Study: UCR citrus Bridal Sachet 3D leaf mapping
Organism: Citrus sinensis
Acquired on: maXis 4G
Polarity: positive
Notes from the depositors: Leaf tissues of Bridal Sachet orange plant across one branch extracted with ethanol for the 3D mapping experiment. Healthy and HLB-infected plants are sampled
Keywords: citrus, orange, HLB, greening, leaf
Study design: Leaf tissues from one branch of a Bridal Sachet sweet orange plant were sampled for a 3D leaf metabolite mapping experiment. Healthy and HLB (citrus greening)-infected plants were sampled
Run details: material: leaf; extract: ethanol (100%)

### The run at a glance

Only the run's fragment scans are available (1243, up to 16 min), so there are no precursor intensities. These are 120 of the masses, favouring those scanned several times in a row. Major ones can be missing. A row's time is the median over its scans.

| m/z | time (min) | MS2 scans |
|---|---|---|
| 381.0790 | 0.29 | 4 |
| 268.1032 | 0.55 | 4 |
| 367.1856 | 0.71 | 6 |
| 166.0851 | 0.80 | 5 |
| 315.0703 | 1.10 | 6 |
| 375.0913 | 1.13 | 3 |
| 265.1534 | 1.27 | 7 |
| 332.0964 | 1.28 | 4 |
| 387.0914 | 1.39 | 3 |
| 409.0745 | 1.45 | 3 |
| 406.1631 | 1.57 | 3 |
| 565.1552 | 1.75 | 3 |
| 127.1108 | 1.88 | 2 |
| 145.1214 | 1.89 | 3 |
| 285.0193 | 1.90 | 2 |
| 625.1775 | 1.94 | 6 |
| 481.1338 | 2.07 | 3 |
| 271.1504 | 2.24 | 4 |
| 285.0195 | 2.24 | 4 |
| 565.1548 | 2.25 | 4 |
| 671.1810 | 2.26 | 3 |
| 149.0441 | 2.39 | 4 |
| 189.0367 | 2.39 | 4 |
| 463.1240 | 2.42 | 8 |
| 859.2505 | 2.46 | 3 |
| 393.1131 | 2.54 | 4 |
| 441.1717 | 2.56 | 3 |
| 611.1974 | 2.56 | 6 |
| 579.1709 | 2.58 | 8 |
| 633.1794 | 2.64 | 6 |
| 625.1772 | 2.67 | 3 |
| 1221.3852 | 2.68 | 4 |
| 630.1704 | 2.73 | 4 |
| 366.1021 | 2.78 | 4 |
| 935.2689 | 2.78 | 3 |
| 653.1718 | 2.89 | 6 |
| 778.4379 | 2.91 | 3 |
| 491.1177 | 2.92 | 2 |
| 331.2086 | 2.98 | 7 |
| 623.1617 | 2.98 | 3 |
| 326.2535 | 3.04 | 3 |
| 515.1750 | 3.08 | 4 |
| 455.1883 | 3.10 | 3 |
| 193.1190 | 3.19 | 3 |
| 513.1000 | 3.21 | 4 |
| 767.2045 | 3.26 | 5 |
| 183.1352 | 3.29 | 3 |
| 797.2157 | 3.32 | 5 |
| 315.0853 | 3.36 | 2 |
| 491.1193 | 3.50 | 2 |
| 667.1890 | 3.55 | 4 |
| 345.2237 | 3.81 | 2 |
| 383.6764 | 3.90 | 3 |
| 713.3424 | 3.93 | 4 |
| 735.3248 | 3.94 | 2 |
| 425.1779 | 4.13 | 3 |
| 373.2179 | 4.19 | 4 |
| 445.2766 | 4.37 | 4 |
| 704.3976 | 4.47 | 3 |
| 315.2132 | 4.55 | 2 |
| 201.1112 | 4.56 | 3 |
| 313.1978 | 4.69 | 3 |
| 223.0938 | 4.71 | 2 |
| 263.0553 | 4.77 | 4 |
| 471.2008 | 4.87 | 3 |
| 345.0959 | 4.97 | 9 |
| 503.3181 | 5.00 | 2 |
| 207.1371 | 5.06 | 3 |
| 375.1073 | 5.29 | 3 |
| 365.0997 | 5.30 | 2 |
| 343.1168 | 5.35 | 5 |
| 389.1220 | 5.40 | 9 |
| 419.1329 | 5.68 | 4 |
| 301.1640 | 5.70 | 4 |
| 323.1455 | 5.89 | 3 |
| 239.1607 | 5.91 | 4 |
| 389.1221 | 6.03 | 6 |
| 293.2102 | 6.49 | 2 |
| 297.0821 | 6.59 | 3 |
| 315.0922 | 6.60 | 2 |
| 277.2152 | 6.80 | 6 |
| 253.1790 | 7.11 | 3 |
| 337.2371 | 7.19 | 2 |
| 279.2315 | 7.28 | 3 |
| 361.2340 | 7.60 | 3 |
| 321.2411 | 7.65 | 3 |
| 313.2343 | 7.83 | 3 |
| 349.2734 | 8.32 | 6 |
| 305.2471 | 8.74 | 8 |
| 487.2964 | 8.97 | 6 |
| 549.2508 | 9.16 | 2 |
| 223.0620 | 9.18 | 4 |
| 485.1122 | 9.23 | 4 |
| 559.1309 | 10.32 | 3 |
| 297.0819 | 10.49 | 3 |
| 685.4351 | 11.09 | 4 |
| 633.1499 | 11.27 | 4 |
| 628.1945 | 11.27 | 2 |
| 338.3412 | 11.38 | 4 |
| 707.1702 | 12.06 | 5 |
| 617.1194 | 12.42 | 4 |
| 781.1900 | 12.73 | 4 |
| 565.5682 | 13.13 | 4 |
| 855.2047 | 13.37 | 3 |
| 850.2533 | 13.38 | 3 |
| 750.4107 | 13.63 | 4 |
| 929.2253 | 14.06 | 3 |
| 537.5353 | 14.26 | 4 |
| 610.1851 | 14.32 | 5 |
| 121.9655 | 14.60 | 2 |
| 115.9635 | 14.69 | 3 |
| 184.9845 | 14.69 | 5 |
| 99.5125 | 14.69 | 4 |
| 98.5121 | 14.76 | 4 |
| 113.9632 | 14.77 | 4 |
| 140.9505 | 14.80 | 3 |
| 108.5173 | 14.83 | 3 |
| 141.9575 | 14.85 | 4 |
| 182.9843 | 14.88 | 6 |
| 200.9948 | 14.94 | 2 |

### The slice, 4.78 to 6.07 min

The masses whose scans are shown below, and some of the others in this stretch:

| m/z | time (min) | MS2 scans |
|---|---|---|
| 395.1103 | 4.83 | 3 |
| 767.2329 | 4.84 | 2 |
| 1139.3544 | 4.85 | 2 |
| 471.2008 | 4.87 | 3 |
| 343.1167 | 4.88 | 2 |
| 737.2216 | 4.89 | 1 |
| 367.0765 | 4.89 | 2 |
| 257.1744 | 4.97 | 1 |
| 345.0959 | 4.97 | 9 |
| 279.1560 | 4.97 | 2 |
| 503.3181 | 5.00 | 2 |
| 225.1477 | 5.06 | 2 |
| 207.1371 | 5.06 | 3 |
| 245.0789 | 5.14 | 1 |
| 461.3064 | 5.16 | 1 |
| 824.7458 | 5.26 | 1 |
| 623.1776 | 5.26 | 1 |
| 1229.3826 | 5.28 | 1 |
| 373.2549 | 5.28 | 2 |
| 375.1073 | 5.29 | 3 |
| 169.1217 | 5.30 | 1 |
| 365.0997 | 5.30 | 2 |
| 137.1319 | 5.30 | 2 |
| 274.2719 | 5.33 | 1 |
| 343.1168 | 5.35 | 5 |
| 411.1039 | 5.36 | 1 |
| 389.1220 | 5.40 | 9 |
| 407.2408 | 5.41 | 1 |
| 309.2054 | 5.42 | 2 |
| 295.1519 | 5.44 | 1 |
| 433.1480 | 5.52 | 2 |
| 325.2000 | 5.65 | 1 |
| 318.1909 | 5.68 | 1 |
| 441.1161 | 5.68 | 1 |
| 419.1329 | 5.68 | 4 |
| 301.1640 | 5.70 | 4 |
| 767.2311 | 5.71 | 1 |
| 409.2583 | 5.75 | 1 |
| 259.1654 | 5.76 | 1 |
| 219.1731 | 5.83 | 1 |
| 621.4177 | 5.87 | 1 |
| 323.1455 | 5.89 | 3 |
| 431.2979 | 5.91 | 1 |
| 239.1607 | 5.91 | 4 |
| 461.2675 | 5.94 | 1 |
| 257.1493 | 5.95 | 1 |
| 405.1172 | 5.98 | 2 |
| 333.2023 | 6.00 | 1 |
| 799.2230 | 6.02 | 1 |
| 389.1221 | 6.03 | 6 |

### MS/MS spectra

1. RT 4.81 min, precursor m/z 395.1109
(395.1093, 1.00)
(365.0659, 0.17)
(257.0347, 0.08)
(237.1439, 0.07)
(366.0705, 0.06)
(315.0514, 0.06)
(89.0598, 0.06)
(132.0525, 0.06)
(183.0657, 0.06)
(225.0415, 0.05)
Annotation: The ion is C20H20NaO7+. A better scan would help confirm this.

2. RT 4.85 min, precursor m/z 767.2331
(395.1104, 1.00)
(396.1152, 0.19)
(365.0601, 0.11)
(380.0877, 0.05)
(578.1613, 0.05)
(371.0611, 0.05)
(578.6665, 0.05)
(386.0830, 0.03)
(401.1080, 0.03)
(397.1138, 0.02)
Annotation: The ion is C40H40NaO14+. Likely class: Flavonoids.
Annotated peaks:
- 371.0611 C15H15O11+

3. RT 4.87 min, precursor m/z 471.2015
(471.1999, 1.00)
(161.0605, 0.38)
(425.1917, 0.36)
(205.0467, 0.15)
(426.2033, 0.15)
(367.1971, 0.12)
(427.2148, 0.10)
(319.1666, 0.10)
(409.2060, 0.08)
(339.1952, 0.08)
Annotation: Tentatively Limonin, CC1(C)OC2CC(=O)OCC23C1CC(=O)C1(C)C3CCC2(C)C(c3ccoc3)OC(=O)C3OC321 (C26H30O8, [M+H]+).
Ranked candidates for C26H30O8 [M+H]+:
- Limonin, CC1(C)OC2CC(=O)OCC23C1CC(=O)C1(C)C3CCC2(C)C(c3ccoc3)OC(=O)C3OC321 0.58
- CC1(C)OC2CC(=O)OCC23C1CC(=O)C1(C)C3CCC2(C)C(c3ccco3)OC(=O)C3OC321 0.06
- CC1(C)OC2CCC(=O)OC23C1CC(=O)C1(C)C3CCC2(C)C(c3ccoc3)OC(=O)C3OC321 0.05
- CC1(C)OC2CC(=O)OCC23C1C(=O)CC1(C)C3CCC2(C)C(c3ccoc3)OC(=O)C3OC321 0.04
- CC1(O)CC2CC(=O)OCC23C1CC(=O)C1(C)C3CCC2(C)C(c3ccoc3)OC(=O)C3OC321 0.04
- other 0.23
Annotated peaks:
- 161.0605 C10H9O2+
- 319.1666 C22H23O2+ loss of C4H8O6
- 339.1952 C22H27O3+ loss of C4H4O5
- 425.1917 C25H29O6+ loss of CH2O2
- 471.1999 precursor

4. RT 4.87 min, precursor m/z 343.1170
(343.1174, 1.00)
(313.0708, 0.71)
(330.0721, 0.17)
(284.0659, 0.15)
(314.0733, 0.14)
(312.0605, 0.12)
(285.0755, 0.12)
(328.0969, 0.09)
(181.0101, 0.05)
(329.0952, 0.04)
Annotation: Likely 6-Demethoxytangeretin, COc1ccc(-c2cc(=O)c3c(OC)cc(OC)c(OC)c3o2)cc1 or a close isomer (C19H18O6, [M+H]+). Likely class: Flavonoids.
Ranked candidates for C19H18O6 [M+H]+:
- 6-Demethoxytangeretin, COc1ccc(-c2cc(=O)c3c(OC)cc(OC)c(OC)c3o2)cc1 0.23
- Scutellarein tetramethyl ether, COc1ccc(-c2cc(=O)c3c(OC)c(OC)c(OC)cc3o2)cc1 0.11
- COc1ccc(-c2coc3c(OC)c(OC)cc(OC)c3c2=O)cc1 0.04
- other 0.62
Annotated peaks:
- 285.0755 C16H13O5+ loss of C3H6O
- 313.0708 C17H13O6+ loss of C2H6
- 343.1174 precursor

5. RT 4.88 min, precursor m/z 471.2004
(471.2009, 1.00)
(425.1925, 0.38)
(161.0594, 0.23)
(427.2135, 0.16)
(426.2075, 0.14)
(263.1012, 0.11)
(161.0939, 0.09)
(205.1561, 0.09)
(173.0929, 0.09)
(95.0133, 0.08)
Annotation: Tentatively Limonin, CC1(C)OC2CC(=O)OCC23C1CC(=O)C1(C)C3CCC2(C)C(c3ccoc3)OC(=O)C3OC321 (C26H30O8, [M+H]+).
Ranked candidates for C26H30O8 [M+H]+:
- Limonin, CC1(C)OC2CC(=O)OCC23C1CC(=O)C1(C)C3CCC2(C)C(c3ccoc3)OC(=O)C3OC321 0.58
- CC12COC3C1C(C)(C=CC(=O)O2)C1CCC2(C)C(c4ccoc4)OC(=O)C4OC42C1(C)C3O 0.10
- CC1(C)OC2CCC(=O)OC23C1CC(=O)C1(C)C3CCC2(C)C(c3ccoc3)OC(=O)C3OC321 0.05
- CC1(C)OC2CC(=O)OCC23C1CC(=O)C1(C)C3CCC2(C)C(c3ccco3)OC(=O)C3OC321 0.05
- CC1(C)OC2CC(=O)OCC23C1C(=O)CC1(C)C3CCC2(C)C(c3ccoc3)OC(=O)C3OC321 0.04
- other 0.18
Annotated peaks:
- 95.0133 C5H3O2+
- 161.0594 C10H9O2+
- 161.0939 C11H13O+
- 205.1561 C14H21O+
- 425.1925 C25H29O6+ loss of CH2O2
- 427.2135 C25H31O6+ loss of CO2
- 471.2009 precursor

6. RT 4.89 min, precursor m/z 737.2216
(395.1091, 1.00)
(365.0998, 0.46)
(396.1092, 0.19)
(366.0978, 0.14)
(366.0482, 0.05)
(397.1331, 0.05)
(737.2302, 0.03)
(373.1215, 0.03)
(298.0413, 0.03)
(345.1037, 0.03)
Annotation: Ion formula probably C32H42NaO18+. A better scan would help confirm this.

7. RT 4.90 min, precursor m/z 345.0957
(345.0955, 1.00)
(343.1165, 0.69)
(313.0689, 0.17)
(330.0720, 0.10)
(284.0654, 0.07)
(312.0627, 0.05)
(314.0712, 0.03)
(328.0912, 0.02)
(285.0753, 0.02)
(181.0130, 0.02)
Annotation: The ion is C18H17O7+.

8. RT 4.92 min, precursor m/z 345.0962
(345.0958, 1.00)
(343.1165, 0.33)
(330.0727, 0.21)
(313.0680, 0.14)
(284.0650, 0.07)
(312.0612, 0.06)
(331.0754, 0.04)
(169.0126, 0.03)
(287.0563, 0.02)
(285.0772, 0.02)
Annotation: The ion is C18H17O7+. Likely class: Flavonoids.
Annotated peaks:
- 169.0126 C7H5O5+ loss of C11H12O2
- 285.0772 C16H13O5+ loss of C2H4O2
- 287.0563 C15H11O6+ loss of C3H6O
- 313.0680 C17H13O6+ loss of CH4O
- 345.0958 precursor

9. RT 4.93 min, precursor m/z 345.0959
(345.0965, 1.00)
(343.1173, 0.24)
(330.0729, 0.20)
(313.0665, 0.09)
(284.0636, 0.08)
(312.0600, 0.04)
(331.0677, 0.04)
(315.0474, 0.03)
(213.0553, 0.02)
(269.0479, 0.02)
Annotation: The ion is C18H17O7+. Likely class: Flavonoids.
Annotated peaks:
- 213.0553 C13H9O3+ loss of C5H8O4
- 313.0665 C17H13O6+ loss of CH4O
- 315.0474 C16H11O7+ loss of C2H6
- 345.0965 precursor

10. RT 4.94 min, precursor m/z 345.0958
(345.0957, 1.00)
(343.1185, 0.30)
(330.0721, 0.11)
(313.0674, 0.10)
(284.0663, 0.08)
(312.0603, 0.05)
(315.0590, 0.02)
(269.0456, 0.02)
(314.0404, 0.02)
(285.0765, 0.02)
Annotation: The ion is C18H17O7+. Likely class: Flavonoids.
Annotated peaks:
- 269.0456 C15H9O5+ loss of C3H8O2
- 285.0765 C16H13O5+ loss of C2H4O2
- 313.0674 C17H13O6+ loss of CH4O
- 345.0957 precursor

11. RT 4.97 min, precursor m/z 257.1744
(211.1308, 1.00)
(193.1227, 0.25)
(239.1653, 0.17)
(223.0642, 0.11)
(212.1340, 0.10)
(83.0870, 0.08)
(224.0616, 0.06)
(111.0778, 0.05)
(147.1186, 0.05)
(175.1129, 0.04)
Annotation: Ion formula probably C14H25O4+.
Annotated peaks:
- 193.1227 C12H17O2+
- 211.1308 C12H19O3+ loss of C2H6O
- 239.1653 C14H23O3+ loss of H2O

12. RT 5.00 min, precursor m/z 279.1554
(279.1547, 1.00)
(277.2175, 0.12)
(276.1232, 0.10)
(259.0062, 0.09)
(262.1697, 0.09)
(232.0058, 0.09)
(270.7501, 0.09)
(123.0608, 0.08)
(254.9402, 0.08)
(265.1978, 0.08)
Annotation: Ion formula probably C14H24NaO4+. Another ion of the same compound would help confirm this.

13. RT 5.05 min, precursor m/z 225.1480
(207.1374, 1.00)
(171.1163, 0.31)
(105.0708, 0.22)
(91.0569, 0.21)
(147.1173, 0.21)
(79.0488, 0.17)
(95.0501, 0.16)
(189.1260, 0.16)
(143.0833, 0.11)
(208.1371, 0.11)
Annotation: The ion is C13H21O3+.
Ranked candidates for C13H20O3 [M+H]+:
- CC(=O)C=CC12OC1(C)CC(O)CC2(C)C 0.10
- other 0.90
Annotated peaks:
- 95.0501 C6H7O+ loss of C7H14O2
- 105.0708 C8H9+ loss of C5H12O3
- 147.1173 C11H15+ loss of C2H6O3
- 171.1163 C13H15+ loss of 3 H2O
- 189.1260 C13H17O+ loss of 2 H2O
- 207.1374 C13H19O2+ loss of H2O

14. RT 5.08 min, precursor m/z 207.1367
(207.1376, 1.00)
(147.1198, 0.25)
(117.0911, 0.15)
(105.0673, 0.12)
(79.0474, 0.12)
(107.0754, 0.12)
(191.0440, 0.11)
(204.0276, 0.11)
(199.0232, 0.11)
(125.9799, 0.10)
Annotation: The ion is C13H19O2+. A better scan would help confirm this.

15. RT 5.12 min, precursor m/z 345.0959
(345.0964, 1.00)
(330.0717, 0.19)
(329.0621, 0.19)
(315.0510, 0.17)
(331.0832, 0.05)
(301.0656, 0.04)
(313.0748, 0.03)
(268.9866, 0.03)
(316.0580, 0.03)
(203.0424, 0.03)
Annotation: Likely formula C18H16O7 ([M+H]+, ion C18H17O7+). Likely class: Flavonoids.
Ranked candidates for C18H16O7 [M+H]+:
- Cirsilineol, COc1cc(-c2cc(=O)c3c(O)c(OC)c(OC)cc3o2)ccc1O 0.10
- Eupatorin, COc1ccc(-c2cc(=O)c3c(O)c(OC)c(OC)cc3o2)cc1O 0.06
- Tanetin, COc1ccc(-c2oc3cc(OC)c(O)c(O)c3c(=O)c2OC)cc1 0.04
- other 0.80
Annotated peaks:
- 315.0510 C16H11O7+ loss of C2H6
- 329.0621 C17H13O7+ loss of CH4
- 331.0832 C17H15O7+ loss of CH2
- 345.0964 precursor

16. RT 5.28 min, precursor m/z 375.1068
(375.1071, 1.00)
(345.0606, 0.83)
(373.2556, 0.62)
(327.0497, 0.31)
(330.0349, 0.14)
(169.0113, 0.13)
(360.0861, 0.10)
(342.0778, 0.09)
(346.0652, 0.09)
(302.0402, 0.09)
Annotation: Likely formula C19H18O8 ([M+H]+, ion C19H19O8+). Likely class: Flavonoids.
Ranked candidates for C19H18O8 [M+H]+:
- COc1ccc(O)cc1-c1cc(=O)c2c(O)c(OC)c(OC)c(OC)c2o1 0.11
- Gardenin D, COc1ccc(-c2cc(=O)c3c(O)c(OC)c(OC)c(OC)c3o2)cc1O 0.09
- 8-Methoxycirsilineol, COc1cc(-c2cc(=O)c3c(O)c(OC)c(OC)c(OC)c3o2)ccc1O 0.06
- other 0.74
Annotated peaks:
- 169.0113 C7H5O5+
- 327.0497 C17H11O7+
- 345.0606 C17H13O8+ loss of C2H6
- 375.1071 precursor

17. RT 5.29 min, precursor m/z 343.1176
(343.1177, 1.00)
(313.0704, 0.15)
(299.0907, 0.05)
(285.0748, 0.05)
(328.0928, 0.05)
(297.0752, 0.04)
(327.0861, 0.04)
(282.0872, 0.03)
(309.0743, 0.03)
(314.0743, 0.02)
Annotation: Putatively Scutellarein tetramethyl ether (C19H18O6, [M+H]+): COc1ccc(-c2cc(=O)c3c(OC)c(OC)c(OC)cc3o2)cc1. Compound class: Phenylpropanoids and polyketides > Flavonoids.
Annotated peaks:
- 285.0748 C16H13O5+ loss of C3H6O
- 297.0752 C17H13O5+ loss of C2H6O
- 299.0907 C17H15O5+ loss of C2H4O
- 309.0743 C18H13O5+
- 313.0704 C17H13O6+ loss of C2H6
- 327.0861 C18H15O6+ loss of CH4
- 343.1177 precursor

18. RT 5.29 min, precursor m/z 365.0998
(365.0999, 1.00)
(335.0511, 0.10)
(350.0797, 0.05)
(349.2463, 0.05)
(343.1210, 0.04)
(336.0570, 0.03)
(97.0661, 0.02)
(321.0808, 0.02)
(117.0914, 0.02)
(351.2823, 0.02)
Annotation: Comes out with scan 17, and the two masses fit one molecule, C19H18O6, as [M+H]+ there and [M+Na]+ here. That would make the ion C19H18NaO6+.

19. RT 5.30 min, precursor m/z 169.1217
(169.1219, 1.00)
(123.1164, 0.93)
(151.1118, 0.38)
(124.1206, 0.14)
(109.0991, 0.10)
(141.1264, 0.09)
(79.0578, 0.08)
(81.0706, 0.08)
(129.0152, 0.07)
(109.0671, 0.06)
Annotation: The ion is C10H17O2+.
Annotated peaks:
- 81.0706 C6H9+ loss of C4H8O2
- 123.1164 C9H15+ loss of CH2O2
- 141.1264 C9H17O+ loss of CO
- 151.1118 C10H15O+ loss of H2O
- 169.1219 precursor

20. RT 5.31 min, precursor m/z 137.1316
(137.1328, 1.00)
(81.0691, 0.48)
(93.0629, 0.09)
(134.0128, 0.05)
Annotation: The ion is C10H17+. May be an in-source fragment.
Annotated peaks:
- 81.0691 C6H9+ loss of C4H8
- 137.1328 precursor

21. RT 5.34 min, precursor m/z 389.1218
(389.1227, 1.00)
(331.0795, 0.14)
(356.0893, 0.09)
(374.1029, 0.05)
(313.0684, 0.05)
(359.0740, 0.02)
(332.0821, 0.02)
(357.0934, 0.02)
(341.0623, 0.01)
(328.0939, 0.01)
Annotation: [M+H]+ of C20H20O8: Artemetin, COc1ccc(-c2oc3cc(OC)c(OC)c(O)c3c(=O)c2OC)cc1OC, or an isomer much like it. Likely class: Flavonoids.
Ranked candidates for C20H20O8 [M+H]+:
- Artemetin, COc1ccc(-c2oc3cc(OC)c(OC)c(O)c3c(=O)c2OC)cc1OC 0.22
- other 0.78
Annotated peaks:
- 313.0684 C17H13O6+ loss of C3H8O2
- 331.0795 C17H15O7+ loss of C3H6O
- 341.0623 C18H13O7+
- 359.0740 C18H15O8+ loss of C2H6
- 389.1227 precursor

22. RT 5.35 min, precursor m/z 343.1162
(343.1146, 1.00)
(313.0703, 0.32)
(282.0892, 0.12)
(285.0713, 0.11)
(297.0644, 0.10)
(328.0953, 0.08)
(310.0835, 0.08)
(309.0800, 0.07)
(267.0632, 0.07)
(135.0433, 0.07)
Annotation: Likely formula C19H18O6 ([M+H]+, ion C19H19O6+). Likely class: Flavonoids.
Ranked candidates for C19H18O6 [M+H]+:
- Scutellarein tetramethyl ether, COc1ccc(-c2cc(=O)c3c(OC)c(OC)c(OC)cc3o2)cc1 0.26
- 6-Demethoxytangeretin, COc1ccc(-c2cc(=O)c3c(OC)cc(OC)c(OC)c3o2)cc1 0.03
- other 0.71
Annotated peaks:
- 135.0433 C8H7O2+
- 267.0632 C16H11O4+ loss of C3H8O2
- 313.0703 C17H13O6+ loss of C2H6
- 343.1146 precursor

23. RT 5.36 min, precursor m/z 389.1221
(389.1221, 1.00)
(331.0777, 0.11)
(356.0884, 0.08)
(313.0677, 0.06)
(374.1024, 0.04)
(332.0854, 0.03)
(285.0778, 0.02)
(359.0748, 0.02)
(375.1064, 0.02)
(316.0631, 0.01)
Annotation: [M+H]+ of C20H20O8: Artemetin, COc1ccc(-c2oc3cc(OC)c(OC)c(O)c3c(=O)c2OC)cc1OC, or an isomer much like it. Likely class: Flavonoids.
Ranked candidates for C20H20O8 [M+H]+:
- Artemetin, COc1ccc(-c2oc3cc(OC)c(OC)c(O)c3c(=O)c2OC)cc1OC 0.21
- other 0.79
Annotated peaks:
- 313.0677 C17H13O6+ loss of C3H8O2
- 331.0777 C17H15O7+ loss of C3H6O
- 359.0748 C18H15O8+ loss of C2H6
- 389.1221 precursor

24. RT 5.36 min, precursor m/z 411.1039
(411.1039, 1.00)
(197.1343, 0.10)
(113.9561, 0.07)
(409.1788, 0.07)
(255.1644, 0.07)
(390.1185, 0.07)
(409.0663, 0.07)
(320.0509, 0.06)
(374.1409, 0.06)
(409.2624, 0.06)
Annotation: Elutes with scan 21, and the two masses fit one molecule, C20H20O8, as [M+H]+ there and [M+Na]+ here. That would make the ion C20H20NaO8+.

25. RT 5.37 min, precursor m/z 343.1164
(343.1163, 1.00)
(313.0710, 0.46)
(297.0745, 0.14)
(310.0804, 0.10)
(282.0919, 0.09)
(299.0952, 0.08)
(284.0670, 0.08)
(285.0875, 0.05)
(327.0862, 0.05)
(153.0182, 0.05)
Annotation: [M+H]+ of C19H18O6: Scutellarein tetramethyl ether, COc1ccc(-c2cc(=O)c3c(OC)c(OC)c(OC)cc3o2)cc1, or an isomer much like it. Likely class: Flavonoids.
Ranked candidates for C19H18O6 [M+H]+:
- Scutellarein tetramethyl ether, COc1ccc(-c2cc(=O)c3c(OC)c(OC)c(OC)cc3o2)cc1 0.37
- 2-(4-hydroxy-3-methylphenyl)-5,6,7-trimethoxychromen-4-one, COc1cc2oc(-c3ccc(O)c(C)c3)cc(=O)c2c(OC)c1OC 0.03
- other 0.60
Annotated peaks:
- 153.0182 C7H5O4+ loss of C12H14O2
- 297.0745 C17H13O5+ loss of C2H6O
- 313.0710 C17H13O6+ loss of C2H6
- 327.0862 C18H15O6+ loss of CH4
- 343.1163 precursor

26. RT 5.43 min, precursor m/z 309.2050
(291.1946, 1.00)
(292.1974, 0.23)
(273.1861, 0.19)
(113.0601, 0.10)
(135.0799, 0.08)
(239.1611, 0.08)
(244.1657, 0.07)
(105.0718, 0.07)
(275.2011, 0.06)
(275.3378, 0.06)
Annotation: Ion formula probably C18H29O4+.
Annotated peaks:
- 113.0601 C6H9O2+ loss of C12H20O2
- 135.0799 C9H11O+ loss of C9H18O3
- 239.1611 C14H23O3+ loss of C4H6O
- 273.1861 C18H25O2+ loss of 2 H2O
- 291.1946 C18H27O3+ loss of H2O

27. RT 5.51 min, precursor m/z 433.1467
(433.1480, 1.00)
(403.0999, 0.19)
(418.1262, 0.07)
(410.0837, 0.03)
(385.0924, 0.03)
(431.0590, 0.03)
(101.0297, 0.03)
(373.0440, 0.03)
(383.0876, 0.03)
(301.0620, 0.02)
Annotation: The ion is C22H25O9+. A better scan would help confirm this.

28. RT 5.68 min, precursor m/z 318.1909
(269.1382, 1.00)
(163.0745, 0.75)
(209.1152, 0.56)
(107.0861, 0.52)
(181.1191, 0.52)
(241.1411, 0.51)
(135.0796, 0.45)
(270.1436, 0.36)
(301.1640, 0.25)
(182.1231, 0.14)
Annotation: Likely formula C15H24O6 ([M+NH4]+, ion C15H28NO6+). A better scan would help confirm this.
Annotated peaks:
- 107.0861 C8H11+
- 135.0796 C9H11O+
- 163.0745 C10H11O2+
- 209.1152 C12H17O3+
- 241.1411 C13H21O4+ loss of C2H7NO2
- 269.1382 C14H21O5+
- 301.1640 C15H25O6+ loss of NH3

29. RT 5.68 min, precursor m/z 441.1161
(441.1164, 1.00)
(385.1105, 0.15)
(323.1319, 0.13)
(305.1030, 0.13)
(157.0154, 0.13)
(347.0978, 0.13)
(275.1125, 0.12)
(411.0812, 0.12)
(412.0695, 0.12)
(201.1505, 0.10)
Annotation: Ion formula probably C21H22NaO9+. A better scan would help confirm this.

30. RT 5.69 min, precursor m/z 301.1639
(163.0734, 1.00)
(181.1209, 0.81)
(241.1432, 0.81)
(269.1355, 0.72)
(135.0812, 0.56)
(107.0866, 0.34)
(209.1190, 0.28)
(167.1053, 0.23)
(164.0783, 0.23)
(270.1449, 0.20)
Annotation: Appears at about the same time as scan 28, and the two masses fit one molecule, C15H24O6, as [M+NH4]+ there and [M+H]+ here. The ion is then C15H25O6+.
Annotated peaks:
- 107.0866 C8H11+ loss of C7H14O6
- 135.0812 C9H11O+ loss of C6H14O5
- 163.0734 C10H11O2+
- 167.1053 C10H15O2+ loss of C5H10O4
- 181.1209 C11H17O2+ loss of C4H8O4
- 241.1432 C13H21O4+ loss of C2H4O2
- 269.1355 C14H21O5+ loss of CH4O

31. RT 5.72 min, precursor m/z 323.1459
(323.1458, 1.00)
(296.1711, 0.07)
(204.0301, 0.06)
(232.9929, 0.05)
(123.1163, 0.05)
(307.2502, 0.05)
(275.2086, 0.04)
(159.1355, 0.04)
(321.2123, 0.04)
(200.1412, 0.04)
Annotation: The ion is C15H24NaO6+. Another ion of the same compound would help confirm this.

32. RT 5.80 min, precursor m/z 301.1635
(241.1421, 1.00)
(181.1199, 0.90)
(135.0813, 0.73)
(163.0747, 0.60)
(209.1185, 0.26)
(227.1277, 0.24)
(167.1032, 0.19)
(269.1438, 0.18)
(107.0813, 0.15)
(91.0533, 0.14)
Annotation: Appears at about the same time as scan 28, and together they fit one molecule, C15H24O6, as [M+NH4]+ there and [M+H]+ here. The ion is then C15H25O6+.
Annotated peaks:
- 91.0533 C7H7+
- 135.0813 C9H11O+ loss of C6H14O5
- 163.0747 C10H11O2+
- 181.1199 C11H17O2+ loss of C4H8O4
- 227.1277 C12H19O4+ loss of C3H6O2
- 241.1421 C13H21O4+ loss of C2H4O2

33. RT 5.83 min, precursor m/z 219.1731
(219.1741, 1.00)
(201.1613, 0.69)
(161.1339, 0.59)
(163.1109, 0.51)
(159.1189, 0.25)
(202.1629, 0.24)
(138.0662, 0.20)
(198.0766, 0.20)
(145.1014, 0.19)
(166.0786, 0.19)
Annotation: Ion formula probably C15H23O+. Some main peaks are unassigned, so the spectrum may be mixed.

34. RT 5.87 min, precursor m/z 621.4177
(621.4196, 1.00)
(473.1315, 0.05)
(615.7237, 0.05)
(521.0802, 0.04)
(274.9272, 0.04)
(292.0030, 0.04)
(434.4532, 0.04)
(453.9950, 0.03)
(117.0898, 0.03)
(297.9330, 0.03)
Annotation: The ion is C30H62NaO11+. Another ion of the same compound would help confirm this.

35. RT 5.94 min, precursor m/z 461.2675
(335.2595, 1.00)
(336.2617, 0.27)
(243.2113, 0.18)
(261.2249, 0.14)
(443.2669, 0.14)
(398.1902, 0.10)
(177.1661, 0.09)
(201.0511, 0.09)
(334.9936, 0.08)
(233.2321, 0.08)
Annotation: Ion formula probably C23H42O7P+. Likely class: Glycerophospholipids.
Annotated peaks:
- 201.0511 C5H14O6P+
- 243.2113 C18H27+
- 335.2595 C21H35O3+ loss of C2H7O4P

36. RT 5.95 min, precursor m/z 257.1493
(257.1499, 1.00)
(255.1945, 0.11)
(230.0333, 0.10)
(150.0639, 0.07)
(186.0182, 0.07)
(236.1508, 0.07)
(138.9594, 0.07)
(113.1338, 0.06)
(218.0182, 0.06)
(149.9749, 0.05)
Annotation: No confident match or formula.

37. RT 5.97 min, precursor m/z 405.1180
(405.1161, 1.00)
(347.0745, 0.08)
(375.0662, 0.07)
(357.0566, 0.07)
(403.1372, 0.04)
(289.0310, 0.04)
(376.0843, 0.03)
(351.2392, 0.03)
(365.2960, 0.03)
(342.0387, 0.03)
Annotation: Ion formula probably C20H21O9+.

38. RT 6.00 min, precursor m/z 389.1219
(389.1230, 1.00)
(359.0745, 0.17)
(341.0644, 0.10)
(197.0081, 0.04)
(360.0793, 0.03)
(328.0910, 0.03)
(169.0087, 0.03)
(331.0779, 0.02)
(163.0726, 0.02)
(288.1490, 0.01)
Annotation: Likely formula C20H20O8 ([M+H]+, ion C20H21O8+).
Ranked candidates for C20H20O8 [M+H]+:
- 5-Demethylnobiletin, COc1ccc(-c2cc(=O)c3c(O)c(OC)c(OC)c(OC)c3o2)cc1OC 0.19
- UNII-8YB4C23QVN, COc1ccc(-c2cc(=O)c3c(OC)c(OC)c(O)c(OC)c3o2)cc1OC 0.10
- COc1ccc(-c2cc(=O)c3c(OC)c(OC)c(OC)c(O)c3o2)cc1OC 0.09
- 4'-hydroxy-3',5,6,7,8-pentamethoxyflavone, COc1cc(-c2cc(=O)c3c(OC)c(OC)c(OC)c(OC)c3o2)ccc1O 0.06
- other 0.56
Annotated peaks:
- 197.0081 C8H5O6+ loss of C12H16O2
- 331.0779 C17H15O7+ loss of C3H6O
- 341.0644 C18H13O7+
- 359.0745 C18H15O8+ loss of C2H6
- 389.1230 precursor

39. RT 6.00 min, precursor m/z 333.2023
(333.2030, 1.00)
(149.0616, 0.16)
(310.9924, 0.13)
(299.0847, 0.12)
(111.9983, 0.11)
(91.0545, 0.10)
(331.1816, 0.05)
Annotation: Ion formula probably C20H29O4+. A better scan would help confirm this.

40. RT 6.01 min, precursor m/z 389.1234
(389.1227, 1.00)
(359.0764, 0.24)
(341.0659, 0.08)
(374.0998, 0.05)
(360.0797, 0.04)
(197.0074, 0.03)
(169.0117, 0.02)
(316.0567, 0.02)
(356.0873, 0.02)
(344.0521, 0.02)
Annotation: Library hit: 5-Demethylnobiletin; C20H20O8; [M+H]+; COc1ccc(-c2cc(=O)c3c(O)c(OC)c(OC)c(OC)c3o2)cc1OC.
Annotated peaks:
- 169.0117 C7H5O5+
- 197.0074 C8H5O6+ loss of C12H16O2
- 341.0659 C18H13O7+
- 359.0764 C18H15O8+ loss of C2H6
- 389.1227 precursor

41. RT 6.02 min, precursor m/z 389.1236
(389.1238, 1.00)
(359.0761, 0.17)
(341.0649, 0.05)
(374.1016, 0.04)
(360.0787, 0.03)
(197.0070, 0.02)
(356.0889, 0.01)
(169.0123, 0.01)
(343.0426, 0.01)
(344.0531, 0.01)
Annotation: C20H20O8, seen as [M+H]+. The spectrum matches 5-Demethylnobiletin, COc1ccc(-c2cc(=O)c3c(O)c(OC)c(OC)c(OC)c3o2)cc1OC (MSI level 2). Class: Phenylpropanoids and polyketides / Flavonoids.
Annotated peaks:
- 169.0123 C7H5O5+
- 197.0070 C8H5O6+ loss of C12H16O2
- 341.0649 C18H13O7+
- 359.0761 C18H15O8+ loss of C2H6
- 389.1238 precursor

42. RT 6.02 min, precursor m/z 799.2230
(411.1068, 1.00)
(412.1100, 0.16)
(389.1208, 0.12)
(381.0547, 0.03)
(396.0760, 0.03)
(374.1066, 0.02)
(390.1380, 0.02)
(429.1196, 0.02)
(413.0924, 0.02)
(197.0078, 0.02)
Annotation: Comes out with scan 40, and together they fit one molecule, C20H20O8, as [M+H]+ there and [2M+Na]+ here. So this ion is probably C40H40NaO16+.

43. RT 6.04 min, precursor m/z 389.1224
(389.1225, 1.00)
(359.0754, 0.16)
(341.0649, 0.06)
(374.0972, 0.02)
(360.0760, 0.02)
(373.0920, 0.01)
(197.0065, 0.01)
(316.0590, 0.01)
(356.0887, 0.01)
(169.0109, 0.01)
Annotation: [M+H]+ of 5-Demethylnobiletin (C20H20O8); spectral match. COc1ccc(-c2cc(=O)c3c(O)c(OC)c(OC)c(OC)c3o2)cc1OC. Belongs to Flavonoids.
Annotated peaks:
- 169.0109 C7H5O5+
- 197.0065 C8H5O6+ loss of C12H16O2
- 341.0649 C18H13O7+
- 359.0754 C18H15O8+ loss of C2H6
- 373.0920 C19H17O8+ loss of CH4
- 389.1225 precursor

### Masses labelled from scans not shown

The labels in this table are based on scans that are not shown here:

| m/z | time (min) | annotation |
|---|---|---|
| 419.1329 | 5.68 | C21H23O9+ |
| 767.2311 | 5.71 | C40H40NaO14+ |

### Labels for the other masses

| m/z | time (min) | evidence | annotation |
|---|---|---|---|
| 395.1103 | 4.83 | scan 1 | probably C20H20NaO7+ |
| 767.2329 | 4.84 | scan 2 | C40H40NaO14+ |
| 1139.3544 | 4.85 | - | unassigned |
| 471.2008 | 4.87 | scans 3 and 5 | tentatively Limonin, C26H30O8 [M+H]+ |
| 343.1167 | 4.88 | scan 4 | likely 6-Demethoxytangeretin or an isomer, C19H18O6 [M+H]+ |
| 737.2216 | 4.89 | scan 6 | tentatively C32H42NaO18+ |
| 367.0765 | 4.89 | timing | probably [M+Na]+ of the molecule that gives 345.0959 (C18H16O7) |
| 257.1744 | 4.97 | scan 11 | tentatively C14H25O4+ |
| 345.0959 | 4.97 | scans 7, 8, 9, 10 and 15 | probably C18H16O7 [M+H]+ |
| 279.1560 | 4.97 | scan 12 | tentatively C14H24NaO4+ |
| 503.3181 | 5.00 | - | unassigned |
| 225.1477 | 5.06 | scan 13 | C13H21O3+ |
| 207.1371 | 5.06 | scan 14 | probably C13H19O2+ |
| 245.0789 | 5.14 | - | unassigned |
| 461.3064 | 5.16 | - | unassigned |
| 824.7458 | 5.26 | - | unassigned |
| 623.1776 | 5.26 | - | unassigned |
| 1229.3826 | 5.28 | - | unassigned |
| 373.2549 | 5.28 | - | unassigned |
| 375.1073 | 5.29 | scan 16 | probably C19H18O8 [M+H]+ |
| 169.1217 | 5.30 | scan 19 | C10H17O2+ |
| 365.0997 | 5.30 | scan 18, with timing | probably [M+Na]+ of the molecule that gives 343.1168 (putatively Scutellarein tetramethyl ether) |
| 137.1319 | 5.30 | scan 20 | C10H17+ |
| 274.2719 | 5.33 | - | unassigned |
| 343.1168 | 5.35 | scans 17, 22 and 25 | putatively Scutellarein tetramethyl ether, C19H18O6 [M+H]+ |
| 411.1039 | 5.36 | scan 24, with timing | probably [M+Na]+ of the molecule that gives 389.1220 (Artemetin or an isomer) |
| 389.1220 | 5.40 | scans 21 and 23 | Artemetin or an isomer, C20H20O8 [M+H]+ |
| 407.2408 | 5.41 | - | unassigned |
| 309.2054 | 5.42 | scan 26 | tentatively C18H29O4+ |
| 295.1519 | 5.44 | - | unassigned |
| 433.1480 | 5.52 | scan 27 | probably C22H25O9+ |
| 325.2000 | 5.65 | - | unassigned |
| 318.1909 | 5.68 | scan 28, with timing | probably [M+NH4]+ of the molecule that gives 301.1640 (C15H24O6) |
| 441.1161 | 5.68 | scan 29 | tentatively C21H22NaO9+ |
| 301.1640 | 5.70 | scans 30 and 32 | probably C15H24O6 [M+H]+ |
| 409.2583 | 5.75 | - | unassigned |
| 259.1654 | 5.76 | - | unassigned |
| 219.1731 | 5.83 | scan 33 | tentatively C15H23O+ (the spectrum may be mixed) |
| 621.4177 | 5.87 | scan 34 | probably C30H62NaO11+ |
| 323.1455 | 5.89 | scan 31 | probably C15H24NaO6+ |
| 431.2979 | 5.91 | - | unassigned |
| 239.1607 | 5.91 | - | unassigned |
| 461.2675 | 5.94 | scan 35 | tentatively C23H42O7P+ |
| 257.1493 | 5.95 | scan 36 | unassigned |
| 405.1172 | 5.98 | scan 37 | tentatively C20H21O9+ |
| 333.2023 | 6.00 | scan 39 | tentatively C20H29O4+ |
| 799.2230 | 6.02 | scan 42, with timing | probably [2M+Na]+ of the molecule that gives 389.1221 (putatively 5-Demethylnobiletin) |
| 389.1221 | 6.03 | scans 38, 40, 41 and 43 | putatively 5-Demethylnobiletin, C20H20O8 [M+H]+ |

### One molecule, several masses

- At 4.97 min, 2 masses probably come from one molecule, C18H16O7: 345.0959 [M+H]+ and 367.0765 [M+Na]+.
- At 5.35 min, 2 masses probably come from one molecule, putatively Scutellarein tetramethyl ether (C19H18O6): 343.1168 [M+H]+ and 365.0997 [M+Na]+.
- At 5.40 min, 2 masses probably come from one molecule, Artemetin or an isomer (C20H20O8): 389.1220 [M+H]+ and 411.1039 [M+Na]+.
- At 5.70 min, 2 masses probably come from one molecule, C15H24O6: 301.1640 [M+H]+ and 318.1909 [M+NH4]+.
- At 6.03 min, 2 masses probably come from one molecule, putatively 5-Demethylnobiletin (C20H20O8): 389.1221 [M+H]+ and 799.2230 [2M+Na]+.